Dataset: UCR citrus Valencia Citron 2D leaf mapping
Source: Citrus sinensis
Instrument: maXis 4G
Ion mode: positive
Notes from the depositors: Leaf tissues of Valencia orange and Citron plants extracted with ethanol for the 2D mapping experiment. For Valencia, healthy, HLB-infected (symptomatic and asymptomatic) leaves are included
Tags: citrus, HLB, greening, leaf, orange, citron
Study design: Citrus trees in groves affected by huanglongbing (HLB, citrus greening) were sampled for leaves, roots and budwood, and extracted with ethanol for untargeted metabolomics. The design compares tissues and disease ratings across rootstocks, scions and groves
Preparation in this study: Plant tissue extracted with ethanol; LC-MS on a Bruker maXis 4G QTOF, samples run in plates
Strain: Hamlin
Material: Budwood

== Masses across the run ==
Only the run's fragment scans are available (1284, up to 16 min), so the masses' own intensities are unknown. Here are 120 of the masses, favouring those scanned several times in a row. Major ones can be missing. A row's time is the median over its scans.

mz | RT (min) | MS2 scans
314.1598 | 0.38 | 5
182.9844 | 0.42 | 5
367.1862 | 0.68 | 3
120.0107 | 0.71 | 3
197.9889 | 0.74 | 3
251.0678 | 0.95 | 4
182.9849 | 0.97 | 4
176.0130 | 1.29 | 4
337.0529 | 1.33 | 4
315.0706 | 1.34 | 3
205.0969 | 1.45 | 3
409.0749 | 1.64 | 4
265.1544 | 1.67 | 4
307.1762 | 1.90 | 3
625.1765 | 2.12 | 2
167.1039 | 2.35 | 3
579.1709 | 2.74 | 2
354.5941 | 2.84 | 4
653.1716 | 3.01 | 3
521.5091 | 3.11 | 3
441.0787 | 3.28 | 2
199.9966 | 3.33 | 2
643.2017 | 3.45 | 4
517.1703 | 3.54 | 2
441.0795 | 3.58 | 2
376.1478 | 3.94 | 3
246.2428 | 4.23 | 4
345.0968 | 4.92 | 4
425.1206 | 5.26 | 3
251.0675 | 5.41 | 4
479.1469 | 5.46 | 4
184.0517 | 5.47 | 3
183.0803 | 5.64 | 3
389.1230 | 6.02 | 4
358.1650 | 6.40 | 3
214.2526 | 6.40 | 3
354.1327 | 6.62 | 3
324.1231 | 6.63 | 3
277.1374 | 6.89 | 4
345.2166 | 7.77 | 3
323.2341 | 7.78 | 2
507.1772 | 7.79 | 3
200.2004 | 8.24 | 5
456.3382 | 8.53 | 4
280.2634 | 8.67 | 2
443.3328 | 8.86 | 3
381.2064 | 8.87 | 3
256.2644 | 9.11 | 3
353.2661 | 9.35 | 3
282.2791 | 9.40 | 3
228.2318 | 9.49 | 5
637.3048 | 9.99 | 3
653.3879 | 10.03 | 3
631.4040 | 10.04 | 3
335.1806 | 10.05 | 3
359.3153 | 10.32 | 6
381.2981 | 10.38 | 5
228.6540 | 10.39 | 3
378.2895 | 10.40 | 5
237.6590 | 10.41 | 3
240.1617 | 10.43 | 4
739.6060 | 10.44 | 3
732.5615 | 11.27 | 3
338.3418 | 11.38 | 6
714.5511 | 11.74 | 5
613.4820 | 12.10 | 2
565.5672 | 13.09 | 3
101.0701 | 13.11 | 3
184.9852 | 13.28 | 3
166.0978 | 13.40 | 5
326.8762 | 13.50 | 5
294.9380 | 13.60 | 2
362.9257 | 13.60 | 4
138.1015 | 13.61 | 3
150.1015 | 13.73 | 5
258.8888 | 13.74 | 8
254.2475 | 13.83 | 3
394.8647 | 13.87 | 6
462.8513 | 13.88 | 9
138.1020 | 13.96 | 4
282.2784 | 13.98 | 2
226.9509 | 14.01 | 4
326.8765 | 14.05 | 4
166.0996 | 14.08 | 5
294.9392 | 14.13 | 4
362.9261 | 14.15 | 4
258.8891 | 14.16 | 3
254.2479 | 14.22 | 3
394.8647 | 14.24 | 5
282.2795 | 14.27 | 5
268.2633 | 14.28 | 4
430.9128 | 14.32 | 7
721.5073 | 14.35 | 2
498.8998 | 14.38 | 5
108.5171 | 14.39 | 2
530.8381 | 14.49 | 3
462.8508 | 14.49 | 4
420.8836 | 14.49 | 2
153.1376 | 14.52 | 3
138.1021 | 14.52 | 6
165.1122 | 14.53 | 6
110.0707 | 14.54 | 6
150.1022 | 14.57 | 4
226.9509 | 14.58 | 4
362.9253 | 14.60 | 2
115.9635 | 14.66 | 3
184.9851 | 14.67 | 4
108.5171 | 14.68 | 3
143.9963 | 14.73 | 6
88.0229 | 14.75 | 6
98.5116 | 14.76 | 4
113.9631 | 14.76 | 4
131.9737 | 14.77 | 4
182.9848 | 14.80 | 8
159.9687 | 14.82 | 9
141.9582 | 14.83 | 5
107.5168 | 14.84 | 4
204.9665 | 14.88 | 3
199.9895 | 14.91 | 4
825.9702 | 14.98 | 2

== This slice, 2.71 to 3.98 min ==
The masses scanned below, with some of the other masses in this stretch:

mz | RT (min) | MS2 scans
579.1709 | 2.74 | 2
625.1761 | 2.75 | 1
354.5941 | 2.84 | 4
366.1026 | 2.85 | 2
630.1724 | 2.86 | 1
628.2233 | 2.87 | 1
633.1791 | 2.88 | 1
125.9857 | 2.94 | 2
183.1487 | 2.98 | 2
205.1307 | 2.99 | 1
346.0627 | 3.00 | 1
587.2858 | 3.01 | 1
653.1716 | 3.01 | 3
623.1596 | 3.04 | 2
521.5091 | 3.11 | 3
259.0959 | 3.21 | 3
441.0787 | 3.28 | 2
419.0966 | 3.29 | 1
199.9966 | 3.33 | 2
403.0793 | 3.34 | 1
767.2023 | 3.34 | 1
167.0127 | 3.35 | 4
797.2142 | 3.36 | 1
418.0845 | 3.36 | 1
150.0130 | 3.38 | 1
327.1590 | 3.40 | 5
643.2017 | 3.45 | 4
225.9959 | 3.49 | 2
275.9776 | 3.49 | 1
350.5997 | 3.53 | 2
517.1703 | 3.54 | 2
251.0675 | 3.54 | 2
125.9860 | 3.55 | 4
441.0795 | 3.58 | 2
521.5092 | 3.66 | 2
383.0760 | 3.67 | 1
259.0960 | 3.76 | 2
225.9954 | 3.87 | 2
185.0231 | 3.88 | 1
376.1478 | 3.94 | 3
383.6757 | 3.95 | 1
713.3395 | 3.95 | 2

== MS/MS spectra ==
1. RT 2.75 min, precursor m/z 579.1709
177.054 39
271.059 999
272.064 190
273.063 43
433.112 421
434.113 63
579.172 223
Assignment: Tentatively Isorhoifolin, CC1OC(OCC2OC(Oc3cc(O)c4c(=O)cc(-c5ccc(O)cc5)oc4c3)C(O)C(O)C2O)C(O)C(O)C1O or a related isomer (C27H30O14, [M+H]+). (p = 0.66).
Fragment ions:
- 579.172 = C27H31O14+ precursor
- 271.059 = C15H11O5+

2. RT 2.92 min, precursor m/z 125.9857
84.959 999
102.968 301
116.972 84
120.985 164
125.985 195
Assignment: Probably not a sample metabolite as such: calcium adduct ion, CaC3H4NO2+. (p = 0.65)

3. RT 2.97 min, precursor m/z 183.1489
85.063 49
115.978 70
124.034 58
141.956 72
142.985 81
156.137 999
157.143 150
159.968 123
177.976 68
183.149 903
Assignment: Likely formula C10H18N2O ([M+H]+, ion C10H19N2O+). (p = 0.88).
Fragment ions:
- 183.149 = C10H19N2O+ precursor
- 156.137 = C9H18NO+ (loss of HCN)
- 85.063 = C5H9O+ (loss of C5H10N2)

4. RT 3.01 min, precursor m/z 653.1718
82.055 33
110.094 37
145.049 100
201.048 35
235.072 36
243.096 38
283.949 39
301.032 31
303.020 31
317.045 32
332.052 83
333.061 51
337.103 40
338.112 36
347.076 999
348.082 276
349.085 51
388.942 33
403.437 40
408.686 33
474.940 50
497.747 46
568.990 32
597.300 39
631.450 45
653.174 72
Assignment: The ion is C29H33O17+. This scan alone may not settle the call.

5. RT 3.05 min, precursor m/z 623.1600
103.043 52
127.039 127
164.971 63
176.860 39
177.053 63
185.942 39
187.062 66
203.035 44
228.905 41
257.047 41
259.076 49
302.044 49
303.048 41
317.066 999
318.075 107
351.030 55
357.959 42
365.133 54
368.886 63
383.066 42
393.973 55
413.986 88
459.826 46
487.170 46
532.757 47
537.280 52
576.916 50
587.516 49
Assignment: The ion is C28H31O16+. This scan alone may not settle the call.

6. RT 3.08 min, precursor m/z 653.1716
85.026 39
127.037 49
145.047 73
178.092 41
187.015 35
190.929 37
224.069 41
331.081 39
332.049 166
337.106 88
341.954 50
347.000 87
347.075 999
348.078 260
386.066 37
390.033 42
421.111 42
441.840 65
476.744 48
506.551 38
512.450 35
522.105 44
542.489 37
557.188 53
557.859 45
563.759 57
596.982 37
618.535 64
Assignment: Tentative composition C29H33O17+. (p = 0.57).
Fragment ions:
- 421.111 = C20H21O10+
- 347.075 = C17H15O8+
- 337.106 = C20H17O5+

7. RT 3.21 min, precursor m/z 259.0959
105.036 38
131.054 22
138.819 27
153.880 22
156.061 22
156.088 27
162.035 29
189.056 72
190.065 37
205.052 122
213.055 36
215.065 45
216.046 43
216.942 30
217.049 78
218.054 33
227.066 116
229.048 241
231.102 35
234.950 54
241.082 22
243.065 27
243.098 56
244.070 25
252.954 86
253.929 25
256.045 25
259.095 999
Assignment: The ion is C15H15O4+.

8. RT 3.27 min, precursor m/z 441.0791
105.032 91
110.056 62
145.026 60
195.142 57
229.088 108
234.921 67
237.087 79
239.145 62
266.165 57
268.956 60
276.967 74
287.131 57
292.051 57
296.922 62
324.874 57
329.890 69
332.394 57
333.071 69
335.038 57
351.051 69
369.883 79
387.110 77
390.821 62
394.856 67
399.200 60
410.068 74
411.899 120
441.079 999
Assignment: The ion is C20H18NaO10+. Another ion of the same compound would help confirm this.

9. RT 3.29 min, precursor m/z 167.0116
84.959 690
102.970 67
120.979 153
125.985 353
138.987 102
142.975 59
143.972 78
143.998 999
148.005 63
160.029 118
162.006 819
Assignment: Probably not a sample metabolite as such: calcium adduct ion, CaC5H7N2O2+. (p = 0.86)

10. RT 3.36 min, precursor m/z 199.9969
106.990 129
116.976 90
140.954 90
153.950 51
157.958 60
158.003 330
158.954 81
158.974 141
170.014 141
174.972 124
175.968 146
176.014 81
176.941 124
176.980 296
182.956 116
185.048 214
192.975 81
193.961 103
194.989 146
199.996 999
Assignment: Likely inorganic or metal-containing ion. (p = 0.65)

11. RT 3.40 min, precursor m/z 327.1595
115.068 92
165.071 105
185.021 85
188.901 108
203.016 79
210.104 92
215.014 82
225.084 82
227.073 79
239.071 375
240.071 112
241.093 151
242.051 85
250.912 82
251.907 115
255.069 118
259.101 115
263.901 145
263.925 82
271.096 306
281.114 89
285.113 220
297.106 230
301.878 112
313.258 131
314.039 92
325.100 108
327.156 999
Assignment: Tentative composition C20H23O4+. This scan alone may not settle the call.

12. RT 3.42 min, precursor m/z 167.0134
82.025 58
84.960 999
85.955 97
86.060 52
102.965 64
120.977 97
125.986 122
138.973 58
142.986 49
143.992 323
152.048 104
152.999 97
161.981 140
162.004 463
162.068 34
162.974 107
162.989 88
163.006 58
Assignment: Probably not a sample metabolite as such: calcium adduct ion, CaC5H7N2O2+. (p = 0.86)

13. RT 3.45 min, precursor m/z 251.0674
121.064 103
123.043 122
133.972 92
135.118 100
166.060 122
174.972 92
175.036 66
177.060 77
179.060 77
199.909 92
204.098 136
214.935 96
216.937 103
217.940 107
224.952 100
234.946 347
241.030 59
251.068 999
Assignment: Tentative composition C14H12NaO3+. Another ion of the same compound would help confirm this.

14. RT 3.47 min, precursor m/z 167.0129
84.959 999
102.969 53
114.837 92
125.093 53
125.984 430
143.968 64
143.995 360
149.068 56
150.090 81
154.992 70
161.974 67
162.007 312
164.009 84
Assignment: Likely inorganic or metal-containing ion. (p = 0.80)

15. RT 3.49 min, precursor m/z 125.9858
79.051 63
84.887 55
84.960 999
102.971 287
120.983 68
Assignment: Probably not a sample metabolite as such: calcium adduct ion, CaC3H4NO2+. (p = 0.89)

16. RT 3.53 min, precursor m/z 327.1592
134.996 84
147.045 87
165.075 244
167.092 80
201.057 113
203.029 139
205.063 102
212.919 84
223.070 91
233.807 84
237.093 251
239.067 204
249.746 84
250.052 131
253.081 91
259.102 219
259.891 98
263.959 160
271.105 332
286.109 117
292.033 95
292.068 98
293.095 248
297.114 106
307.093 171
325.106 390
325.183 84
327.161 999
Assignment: Formula: undetermined. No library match.

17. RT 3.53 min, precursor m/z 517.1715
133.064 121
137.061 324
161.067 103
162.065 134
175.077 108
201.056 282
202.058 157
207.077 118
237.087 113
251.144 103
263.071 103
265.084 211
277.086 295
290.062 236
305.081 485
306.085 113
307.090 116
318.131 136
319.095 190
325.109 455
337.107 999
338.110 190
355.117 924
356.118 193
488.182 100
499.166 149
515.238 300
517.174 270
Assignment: The ion is C26H29O11+. This scan alone may not settle the call.

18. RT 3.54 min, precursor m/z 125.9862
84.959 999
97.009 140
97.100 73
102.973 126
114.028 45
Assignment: Probably not a sample metabolite as such: calcium adduct ion, CaC3H4NO2+. This scan alone may not settle the call. (p = 0.84)

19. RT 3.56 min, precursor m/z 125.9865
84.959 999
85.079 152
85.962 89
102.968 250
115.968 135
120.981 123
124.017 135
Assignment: Probably not a sample metabolite as such: calcium adduct ion, CaC3H4NO2+. This scan alone may not settle the call. (p = 0.78)

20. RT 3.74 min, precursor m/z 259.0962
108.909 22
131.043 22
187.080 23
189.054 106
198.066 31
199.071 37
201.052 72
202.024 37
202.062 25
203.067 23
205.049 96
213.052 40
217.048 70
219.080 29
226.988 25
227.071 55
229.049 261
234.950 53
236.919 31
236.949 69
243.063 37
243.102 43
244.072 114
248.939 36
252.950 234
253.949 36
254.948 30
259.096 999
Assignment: The ion is C15H15O4+.

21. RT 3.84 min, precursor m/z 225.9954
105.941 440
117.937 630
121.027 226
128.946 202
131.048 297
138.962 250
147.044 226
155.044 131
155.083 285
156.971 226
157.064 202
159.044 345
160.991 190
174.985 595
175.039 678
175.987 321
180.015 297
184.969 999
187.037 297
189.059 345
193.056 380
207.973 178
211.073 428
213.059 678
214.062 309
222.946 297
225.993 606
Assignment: Formula: undetermined. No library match.

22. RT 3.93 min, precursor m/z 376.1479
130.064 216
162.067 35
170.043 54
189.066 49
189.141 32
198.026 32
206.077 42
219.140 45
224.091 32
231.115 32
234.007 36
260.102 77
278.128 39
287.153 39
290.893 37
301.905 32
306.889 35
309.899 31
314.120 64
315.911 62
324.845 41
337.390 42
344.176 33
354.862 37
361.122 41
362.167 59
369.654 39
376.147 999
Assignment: Tentative composition C22H22N3OS+. This scan alone may not settle the call.

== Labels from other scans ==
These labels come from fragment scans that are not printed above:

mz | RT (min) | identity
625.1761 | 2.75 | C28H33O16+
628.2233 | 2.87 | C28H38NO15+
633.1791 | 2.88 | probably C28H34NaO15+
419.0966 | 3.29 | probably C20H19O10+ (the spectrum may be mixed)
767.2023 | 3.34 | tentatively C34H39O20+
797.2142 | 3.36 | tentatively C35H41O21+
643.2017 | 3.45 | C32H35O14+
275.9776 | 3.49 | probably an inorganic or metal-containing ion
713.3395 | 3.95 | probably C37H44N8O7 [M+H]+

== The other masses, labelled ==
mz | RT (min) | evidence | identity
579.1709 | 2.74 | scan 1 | tentatively Isorhoifolin or an isomer, C27H30O14 [M+H]+
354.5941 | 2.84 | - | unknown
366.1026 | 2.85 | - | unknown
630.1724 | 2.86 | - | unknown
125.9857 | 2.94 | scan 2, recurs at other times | probably a calcium adduct ion (perhaps background, or a peak's tail)
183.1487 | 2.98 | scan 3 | probably C10H18N2O [M+H]+
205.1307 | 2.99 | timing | probably [M+Na]+ of the molecule that gives 183.1487 (C10H18N2O)
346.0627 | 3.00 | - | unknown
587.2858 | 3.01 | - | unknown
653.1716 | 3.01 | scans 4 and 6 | probably C29H33O17+
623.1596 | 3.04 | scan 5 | probably C28H31O16+
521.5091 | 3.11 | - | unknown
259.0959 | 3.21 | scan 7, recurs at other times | probably C15H15O4+ (perhaps background, or a peak's tail)
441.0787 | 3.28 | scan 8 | probably C20H18NaO10+
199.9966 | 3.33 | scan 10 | probably an inorganic or metal-containing ion
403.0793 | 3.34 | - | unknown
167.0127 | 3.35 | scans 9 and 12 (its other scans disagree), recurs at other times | probably a calcium adduct ion (perhaps background, or a peak's tail)
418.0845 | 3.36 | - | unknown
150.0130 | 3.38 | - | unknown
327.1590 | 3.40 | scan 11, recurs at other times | tentatively C20H23O4+ (perhaps background, or a peak's tail)
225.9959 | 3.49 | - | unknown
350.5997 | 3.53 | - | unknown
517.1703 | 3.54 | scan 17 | probably C26H29O11+
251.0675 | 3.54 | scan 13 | tentatively C14H12NaO3+
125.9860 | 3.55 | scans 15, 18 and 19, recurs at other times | probably a calcium adduct ion (perhaps background, or a peak's tail)
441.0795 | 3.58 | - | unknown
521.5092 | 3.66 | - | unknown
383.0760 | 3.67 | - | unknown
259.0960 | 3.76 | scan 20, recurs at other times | probably C15H15O4+ (perhaps background, or a peak's tail)
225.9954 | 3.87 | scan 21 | unknown
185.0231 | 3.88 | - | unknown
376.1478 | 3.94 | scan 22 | tentatively C22H22N3OS+
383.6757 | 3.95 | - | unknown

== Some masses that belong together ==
- At 2.98 min, 2 masses probably come from one molecule, C10H18N2O: 183.1487 [M+H]+ and 205.1307 [M+Na]+.